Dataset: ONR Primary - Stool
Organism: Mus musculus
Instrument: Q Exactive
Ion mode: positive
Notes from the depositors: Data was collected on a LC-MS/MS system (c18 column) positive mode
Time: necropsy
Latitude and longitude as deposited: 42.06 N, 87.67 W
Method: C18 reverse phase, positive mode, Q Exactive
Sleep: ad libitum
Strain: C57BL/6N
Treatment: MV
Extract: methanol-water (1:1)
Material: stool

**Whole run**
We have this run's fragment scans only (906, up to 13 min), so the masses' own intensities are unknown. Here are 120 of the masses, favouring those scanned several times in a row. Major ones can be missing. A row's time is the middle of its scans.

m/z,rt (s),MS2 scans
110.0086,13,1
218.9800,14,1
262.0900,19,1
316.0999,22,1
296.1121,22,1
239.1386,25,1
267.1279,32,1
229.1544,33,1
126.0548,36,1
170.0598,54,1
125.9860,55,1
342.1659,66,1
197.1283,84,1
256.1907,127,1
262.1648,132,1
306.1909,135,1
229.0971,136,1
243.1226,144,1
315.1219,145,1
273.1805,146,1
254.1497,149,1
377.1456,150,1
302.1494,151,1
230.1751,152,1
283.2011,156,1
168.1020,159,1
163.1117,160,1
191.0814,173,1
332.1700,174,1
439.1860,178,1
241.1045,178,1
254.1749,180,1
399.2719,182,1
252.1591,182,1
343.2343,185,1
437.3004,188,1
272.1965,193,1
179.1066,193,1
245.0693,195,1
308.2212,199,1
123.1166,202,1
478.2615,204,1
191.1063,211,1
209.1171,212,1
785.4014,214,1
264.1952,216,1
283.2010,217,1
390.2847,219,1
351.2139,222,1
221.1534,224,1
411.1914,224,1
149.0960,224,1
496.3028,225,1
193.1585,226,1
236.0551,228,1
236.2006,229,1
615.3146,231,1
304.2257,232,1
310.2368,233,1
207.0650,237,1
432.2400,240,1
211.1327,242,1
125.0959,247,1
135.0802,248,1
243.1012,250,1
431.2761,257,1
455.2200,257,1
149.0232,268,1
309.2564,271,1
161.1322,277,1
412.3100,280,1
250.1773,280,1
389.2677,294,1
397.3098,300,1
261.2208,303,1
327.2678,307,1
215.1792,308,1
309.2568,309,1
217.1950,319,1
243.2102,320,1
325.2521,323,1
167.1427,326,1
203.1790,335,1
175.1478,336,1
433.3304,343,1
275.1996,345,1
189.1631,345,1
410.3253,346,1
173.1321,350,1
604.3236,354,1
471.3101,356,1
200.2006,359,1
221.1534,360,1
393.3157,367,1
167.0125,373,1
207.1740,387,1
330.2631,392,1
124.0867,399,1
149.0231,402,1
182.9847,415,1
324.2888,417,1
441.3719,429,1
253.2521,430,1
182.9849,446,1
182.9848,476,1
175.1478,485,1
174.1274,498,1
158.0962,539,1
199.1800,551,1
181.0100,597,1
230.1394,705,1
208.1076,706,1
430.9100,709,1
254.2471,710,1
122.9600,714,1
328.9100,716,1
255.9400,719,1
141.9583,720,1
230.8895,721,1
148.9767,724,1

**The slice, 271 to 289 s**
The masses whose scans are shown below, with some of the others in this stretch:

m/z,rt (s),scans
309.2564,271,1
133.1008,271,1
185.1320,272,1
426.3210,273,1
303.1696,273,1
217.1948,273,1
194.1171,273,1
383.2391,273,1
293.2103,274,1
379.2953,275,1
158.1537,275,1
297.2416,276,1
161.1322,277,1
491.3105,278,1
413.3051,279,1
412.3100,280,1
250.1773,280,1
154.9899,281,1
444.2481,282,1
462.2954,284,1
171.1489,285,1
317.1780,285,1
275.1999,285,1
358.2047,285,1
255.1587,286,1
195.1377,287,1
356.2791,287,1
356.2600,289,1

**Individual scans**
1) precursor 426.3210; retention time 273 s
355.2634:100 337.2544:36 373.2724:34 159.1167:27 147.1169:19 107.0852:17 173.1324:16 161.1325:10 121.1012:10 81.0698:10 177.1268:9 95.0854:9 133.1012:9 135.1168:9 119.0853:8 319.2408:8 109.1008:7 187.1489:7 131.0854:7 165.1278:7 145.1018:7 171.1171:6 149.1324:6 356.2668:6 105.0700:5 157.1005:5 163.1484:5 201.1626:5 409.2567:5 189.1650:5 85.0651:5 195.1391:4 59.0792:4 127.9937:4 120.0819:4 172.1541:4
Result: [M+NH4]+ of C24H40O5, probably Muricholic acid, CC(CCC(=O)O)C1CCC2C3C(O)C(O)C4CC(O)CCC4(C)C3CCC12C. Confidence 0.71. Class: Steroids and steroid derivatives.
Peaks:
81.0698 = C6H9+
85.0651 = C5H9O+
95.0854 = C7H11+
105.0700 = C8H9+
107.0852 = C8H11+
109.1008 = C8H13+
119.0853 = C9H11+
121.1012 = C9H13+
131.0854 = C10H11+
133.1012 = C10H13+
135.1168 = C10H15+
145.1018 = C11H13+
147.1169 = C11H15+
149.1324 = C11H17+
157.1005 = C12H13+
159.1167 = C12H15+
161.1325 = C12H17+
163.1484 = C12H19+
165.1278 = C11H17O+
171.1171 = C13H15+
173.1324 = C13H17+
177.1268 = C12H17O+
187.1489 = C14H19+
201.1626 = C15H21+
355.2634 = C24H35O2+
373.2724 = C24H37O3+
Ranked candidates for C24H40O5 [M+NH4]+:
Muricholic acid, CC(CCC(=O)O)C1CCC2C3C(O)C(O)C4CC(O)CCC4(C)C3CCC12C 71%
CC(CCC(=O)O)C1CCC2C3C(O)CC4CC(O)CCC4(C)C3C(O)CC12C 5%
other 24%

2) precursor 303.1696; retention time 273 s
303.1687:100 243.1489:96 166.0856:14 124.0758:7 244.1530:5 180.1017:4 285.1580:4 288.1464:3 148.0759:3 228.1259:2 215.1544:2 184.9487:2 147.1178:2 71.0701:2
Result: [M+H]+ of C17H22N2O3; a weak lead is CCC1=C(C)C(=O)NC1=Cc1[nH]c(C)c(CCC(=O)O)c1C or something close to it. Confidence 0.52. Class: Tetrapyrroles and derivatives.
Peaks:
124.0758 = C7H10NO+
166.0856 = C9H12NO2+
180.1017 = C10H14NO2+
243.1489 = C15H19N2O+
303.1687 = precursor
Ranked candidates for C17H22N2O3 [M+H]+:
CCC1=C(C)C(=O)NC1=Cc1[nH]c(C)c(CCC(=O)O)c1C 29%
CCC1=C(CC)C(=Cc2[nH]cc(CCC(=O)O)c2C)NC1=O 5%
CCC1=C(C)C(=O)NC1=Cc1cc(C)c(CCCC(=O)O)[nH]1 4%
other 62%

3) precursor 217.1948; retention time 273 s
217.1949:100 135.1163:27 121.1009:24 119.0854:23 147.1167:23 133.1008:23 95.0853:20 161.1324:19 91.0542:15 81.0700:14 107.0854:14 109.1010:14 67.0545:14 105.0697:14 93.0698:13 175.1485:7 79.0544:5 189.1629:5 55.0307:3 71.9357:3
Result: The ion is C16H25+. Confidence 1.00.
Peaks:
67.0545 = C5H7+
79.0544 = C6H7+
81.0700 = C6H9+
91.0542 = C7H7+
93.0698 = C7H9+
95.0853 = C7H11+
105.0697 = C8H9+
107.0854 = C8H11+
109.1010 = C8H13+
119.0854 = C9H11+
121.1009 = C9H13+
133.1008 = C10H13+
135.1163 = C10H15+
147.1167 = C11H15+
161.1324 = C12H17+
175.1485 = C13H19+
189.1629 = C14H21+
217.1949 = precursor

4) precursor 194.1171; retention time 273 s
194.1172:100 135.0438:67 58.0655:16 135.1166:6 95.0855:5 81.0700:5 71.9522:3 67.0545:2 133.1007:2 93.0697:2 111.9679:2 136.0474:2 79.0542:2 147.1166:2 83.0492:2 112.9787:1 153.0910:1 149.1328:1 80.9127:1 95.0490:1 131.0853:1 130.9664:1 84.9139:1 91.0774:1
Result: The ion is C11H16NO2+. Confidence 1.00.
Peaks:
58.0655 = C3H8N+
81.0700 = C6H9+
95.0855 = C7H11+
135.0438 = C8H7O2+
135.1166 = C10H15+
194.1172 = precursor

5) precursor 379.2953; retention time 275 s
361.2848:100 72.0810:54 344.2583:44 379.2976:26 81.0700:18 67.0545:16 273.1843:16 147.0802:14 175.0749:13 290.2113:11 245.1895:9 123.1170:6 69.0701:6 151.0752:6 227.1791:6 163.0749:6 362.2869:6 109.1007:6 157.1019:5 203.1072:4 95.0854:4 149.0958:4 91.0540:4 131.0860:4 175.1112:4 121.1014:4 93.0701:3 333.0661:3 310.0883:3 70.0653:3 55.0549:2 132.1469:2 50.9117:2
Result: C22H39N2O3+; most likely C22H38N2O3 as [M+H]+. No structure assigned. Confidence 0.90.
Peaks:
67.0545 = C5H7+
69.0701 = C5H9+
72.0810 = C4H10N+
81.0700 = C6H9+
109.1007 = C8H13+
123.1170 = C9H15+
147.0802 = C10H11O+
151.0752 = C9H11O2+
157.1019 = C12H13+
163.0749 = C10H11O2+
175.0749 = C11H11O2+
203.1072 = C13H15O2+
245.1895 = C17H25O+
290.2113 = C18H28NO2+
344.2583 = C22H34NO2+
361.2848 = C22H37N2O2+
379.2976 = precursor

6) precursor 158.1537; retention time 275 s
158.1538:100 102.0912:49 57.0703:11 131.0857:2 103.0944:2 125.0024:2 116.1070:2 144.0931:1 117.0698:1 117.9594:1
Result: C9H20NO+; most likely C9H19NO as [M+H]+. No structure assigned. Confidence 0.98.
Peaks:
57.0703 = C4H9+
102.0912 = C5H12NO+
158.1538 = precursor

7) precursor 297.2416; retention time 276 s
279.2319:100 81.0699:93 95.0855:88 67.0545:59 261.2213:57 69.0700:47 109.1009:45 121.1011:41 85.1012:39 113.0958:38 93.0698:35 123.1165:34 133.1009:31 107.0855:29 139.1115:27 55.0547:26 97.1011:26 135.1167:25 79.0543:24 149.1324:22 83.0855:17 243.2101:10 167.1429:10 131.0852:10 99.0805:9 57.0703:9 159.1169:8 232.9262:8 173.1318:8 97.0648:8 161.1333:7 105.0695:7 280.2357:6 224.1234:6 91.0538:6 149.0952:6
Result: The ion is C18H33O3+. Confidence 1.00.
Peaks:
55.0547 = C4H7+
57.0703 = C4H9+
67.0545 = C5H7+
69.0700 = C5H9+
79.0543 = C6H7+
81.0699 = C6H9+
83.0855 = C6H11+
85.1012 = C6H13+
91.0538 = C7H7+
93.0698 = C7H9+
95.0855 = C7H11+
97.0648 = C6H9O+
97.1011 = C7H13+
99.0805 = C6H11O+
105.0695 = C8H9+
107.0855 = C8H11+
109.1009 = C8H13+
113.0958 = C7H13O+
121.1011 = C9H13+
123.1165 = C9H15+
131.0852 = C10H11+
133.1009 = C10H13+
135.1167 = C10H15+
139.1115 = C9H15O+
149.0952 = C10H13O+
149.1324 = C11H17+
159.1169 = C12H15+
167.1429 = C11H19O+
243.2101 = C18H27+
261.2213 = C18H29O+
279.2319 = C18H31O2+

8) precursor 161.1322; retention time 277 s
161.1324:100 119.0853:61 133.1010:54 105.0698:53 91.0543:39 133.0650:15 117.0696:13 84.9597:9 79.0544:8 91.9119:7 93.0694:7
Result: The ion is C12H17+. Confidence 1.00.
Peaks:
79.0544 = C6H7+
91.0543 = C7H7+
93.0694 = C7H9+
105.0698 = C8H9+
117.0696 = C9H9+
119.0853 = C9H11+
133.1010 = C10H13+
161.1324 = precursor

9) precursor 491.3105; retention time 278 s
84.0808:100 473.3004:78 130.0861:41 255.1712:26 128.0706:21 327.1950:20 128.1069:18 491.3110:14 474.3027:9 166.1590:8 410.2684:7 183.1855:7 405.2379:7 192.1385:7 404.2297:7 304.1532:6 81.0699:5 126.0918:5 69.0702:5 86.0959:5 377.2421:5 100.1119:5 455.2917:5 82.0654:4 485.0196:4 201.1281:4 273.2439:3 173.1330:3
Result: Best ion formula, uncertain: C27H43N2O6+. Confidence 0.77.
Peaks:
69.0702 = C5H9+
81.0699 = C6H9+
82.0654 = C5H8N+
84.0808 = C5H10N+
86.0959 = C5H12N+
100.1119 = C6H14N+
126.0918 = C7H12NO+
128.0706 = C6H10NO2+
128.1069 = C7H14NO+
130.0861 = C6H12NO2+
166.1590 = C11H20N+
183.1855 = C11H23N2+
192.1385 = C12H18NO+
255.1712 = C13H23N2O3+
304.1532 = C17H22NO4+
327.1950 = C21H27O3+
377.2421 = C21H33N2O4+
405.2379 = C22H33N2O5+
410.2684 = C26H36NO3+
455.2917 = C27H39N2O4+
473.3004 = C27H41N2O5+
491.3110 = precursor

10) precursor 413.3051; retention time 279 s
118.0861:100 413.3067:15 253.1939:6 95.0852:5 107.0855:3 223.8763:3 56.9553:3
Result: Best ion formula, uncertain: C27H41O3+. Another ion of the same compound would help confirm this. Much of the strong signal is not assigned to this ion.

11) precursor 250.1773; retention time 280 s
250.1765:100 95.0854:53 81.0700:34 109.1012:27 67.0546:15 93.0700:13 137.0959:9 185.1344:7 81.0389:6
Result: C13H25NNaO2+; most likely C13H25NO2 as [M+Na]+. No structure assigned. Another ion of the same compound would help confirm this. Confidence 0.79.
Peaks:
67.0546 = C5H7+
81.0700 = C6H9+
93.0700 = C7H9+
95.0854 = C7H11+
109.1012 = C8H13+
137.0959 = C9H13O+
250.1765 = precursor

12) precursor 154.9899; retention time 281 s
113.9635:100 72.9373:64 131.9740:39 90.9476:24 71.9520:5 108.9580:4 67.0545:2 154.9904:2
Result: Reads as inorganic or metal-containing ion. Confidence 0.80.

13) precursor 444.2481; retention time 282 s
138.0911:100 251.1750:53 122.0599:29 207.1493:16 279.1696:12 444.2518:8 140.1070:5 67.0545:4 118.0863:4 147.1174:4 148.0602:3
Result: Ranked ion formulas (unconfirmed): C24H34N3O5+, score 0.84. Top candidate: [M+H]+ of C24H33N3O5. Assuming C24H34N3O5+: fragments: 279.1696 C15H23N2O3+, 251.1750 C14H23N2O2+, 207.1493 C12H19N2O+, 140.1070 C8H14NO+, 138.0911 C8H12NO+, 122.0599 C7H8NO+, 67.0545 C5H7+.

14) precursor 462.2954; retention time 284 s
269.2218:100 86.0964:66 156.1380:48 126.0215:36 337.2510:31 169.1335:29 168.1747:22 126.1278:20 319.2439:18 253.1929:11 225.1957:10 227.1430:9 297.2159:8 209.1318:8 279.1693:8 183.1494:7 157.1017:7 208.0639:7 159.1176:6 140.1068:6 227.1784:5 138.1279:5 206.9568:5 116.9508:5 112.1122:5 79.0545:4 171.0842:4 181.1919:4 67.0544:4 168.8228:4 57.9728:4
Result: C25H40N3O5+; most likely C25H39N3O5 as [M+H]+. No structure assigned. This scan alone may not settle the call. Confidence 0.70.
Peaks:
67.0544 = C5H7+
79.0545 = C6H7+
86.0964 = C5H12N+
112.1122 = C7H14N+
126.1278 = C8H16N+
138.1279 = C9H16N+
140.1068 = C8H14NO+
156.1380 = C9H18NO+
157.1017 = C12H13+
159.1176 = C12H15+
168.1747 = C11H22N+
169.1335 = C9H17N2O+
183.1494 = C10H19N2O+
209.1318 = C16H17+
225.1957 = C13H25N2O+
227.1430 = C16H19O+
227.1784 = C17H23+
269.2218 = C15H29N2O2+
279.1693 = C15H23N2O3+
297.2159 = C16H29N2O3+

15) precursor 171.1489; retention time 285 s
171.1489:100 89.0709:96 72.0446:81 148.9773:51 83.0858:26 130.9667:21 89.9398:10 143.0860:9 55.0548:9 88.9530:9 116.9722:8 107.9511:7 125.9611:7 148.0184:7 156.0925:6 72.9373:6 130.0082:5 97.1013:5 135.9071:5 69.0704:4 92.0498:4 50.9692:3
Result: C9H19N2O+; most likely C9H18N2O as [M+H]+. No structure assigned. Confidence 0.88.
Peaks:
55.0548 = C4H7+
69.0704 = C5H9+
72.0446 = C3H6NO+
83.0858 = C6H11+
89.0709 = C3H9N2O+
92.0498 = C6H6N+
97.1013 = C7H13+
171.1489 = precursor
Ranked candidates for C9H18N2O [M+H]+:
3-Cyclohexyl-1,1-dimethylurea, CN(C)C(=O)NC1CCCCC1 34%
other 66%

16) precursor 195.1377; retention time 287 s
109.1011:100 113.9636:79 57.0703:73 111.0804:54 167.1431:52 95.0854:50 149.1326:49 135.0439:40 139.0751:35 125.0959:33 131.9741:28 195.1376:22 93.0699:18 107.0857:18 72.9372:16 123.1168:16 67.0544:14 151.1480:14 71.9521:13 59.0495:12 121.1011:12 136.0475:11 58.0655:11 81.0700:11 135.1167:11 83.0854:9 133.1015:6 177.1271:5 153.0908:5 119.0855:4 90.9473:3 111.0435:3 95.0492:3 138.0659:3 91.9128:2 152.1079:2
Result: C12H19O2+; most likely C12H18O2 as [M+H]+. No structure assigned. Confidence 0.73.
Peaks:
57.0703 = C4H9+
59.0495 = C3H7O+
67.0544 = C5H7+
81.0700 = C6H9+
83.0854 = C6H11+
93.0699 = C7H9+
95.0854 = C7H11+
107.0857 = C8H11+
109.1011 = C8H13+
111.0804 = C7H11O+
121.1011 = C9H13+
123.1168 = C9H15+
125.0959 = C8H13O+
133.1015 = C10H13+
135.1167 = C10H15+
139.0751 = C8H11O2+
149.1326 = C11H17+
151.1480 = C11H19+
153.0908 = C9H13O2+
167.1431 = C11H19O+
177.1271 = C12H17O+
195.1376 = precursor

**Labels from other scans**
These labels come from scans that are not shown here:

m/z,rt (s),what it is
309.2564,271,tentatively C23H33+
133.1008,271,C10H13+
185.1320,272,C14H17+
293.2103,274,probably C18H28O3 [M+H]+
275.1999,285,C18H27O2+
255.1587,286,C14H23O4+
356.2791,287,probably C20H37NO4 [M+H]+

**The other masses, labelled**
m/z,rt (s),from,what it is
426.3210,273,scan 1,"likely Muricholic acid, C24H40O5 [M+NH4]+"
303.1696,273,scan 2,"tentatively CCC1=C(C)C(=O)NC1=Cc1[nH]c(C)c(CCC(=O)O)c1C or an isomer, C17H22N2O3 [M+H]+"
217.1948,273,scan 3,C16H25+
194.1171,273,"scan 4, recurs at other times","C11H16NO2+ (perhaps background, or a peak's tail)"
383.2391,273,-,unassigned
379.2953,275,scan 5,probably C22H38N2O3 [M+H]+
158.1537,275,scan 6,probably C9H19NO [M+H]+
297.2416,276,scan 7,C18H33O3+
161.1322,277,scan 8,C12H17+
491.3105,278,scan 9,tentatively C27H43N2O6+
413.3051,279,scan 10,tentatively C27H41O3+ (the spectrum may be mixed)
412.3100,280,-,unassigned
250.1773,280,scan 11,probably C13H25NO2 [M+Na]+
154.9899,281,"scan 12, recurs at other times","probably an inorganic or metal-containing ion (perhaps background, or a peak's tail)"
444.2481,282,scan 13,unassigned
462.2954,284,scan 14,probably C25H39N3O5 [M+H]+
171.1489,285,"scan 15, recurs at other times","probably C9H18N2O [M+H]+ (perhaps background, or a peak's tail)"
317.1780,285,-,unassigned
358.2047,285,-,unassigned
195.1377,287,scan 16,probably C12H18O2 [M+H]+
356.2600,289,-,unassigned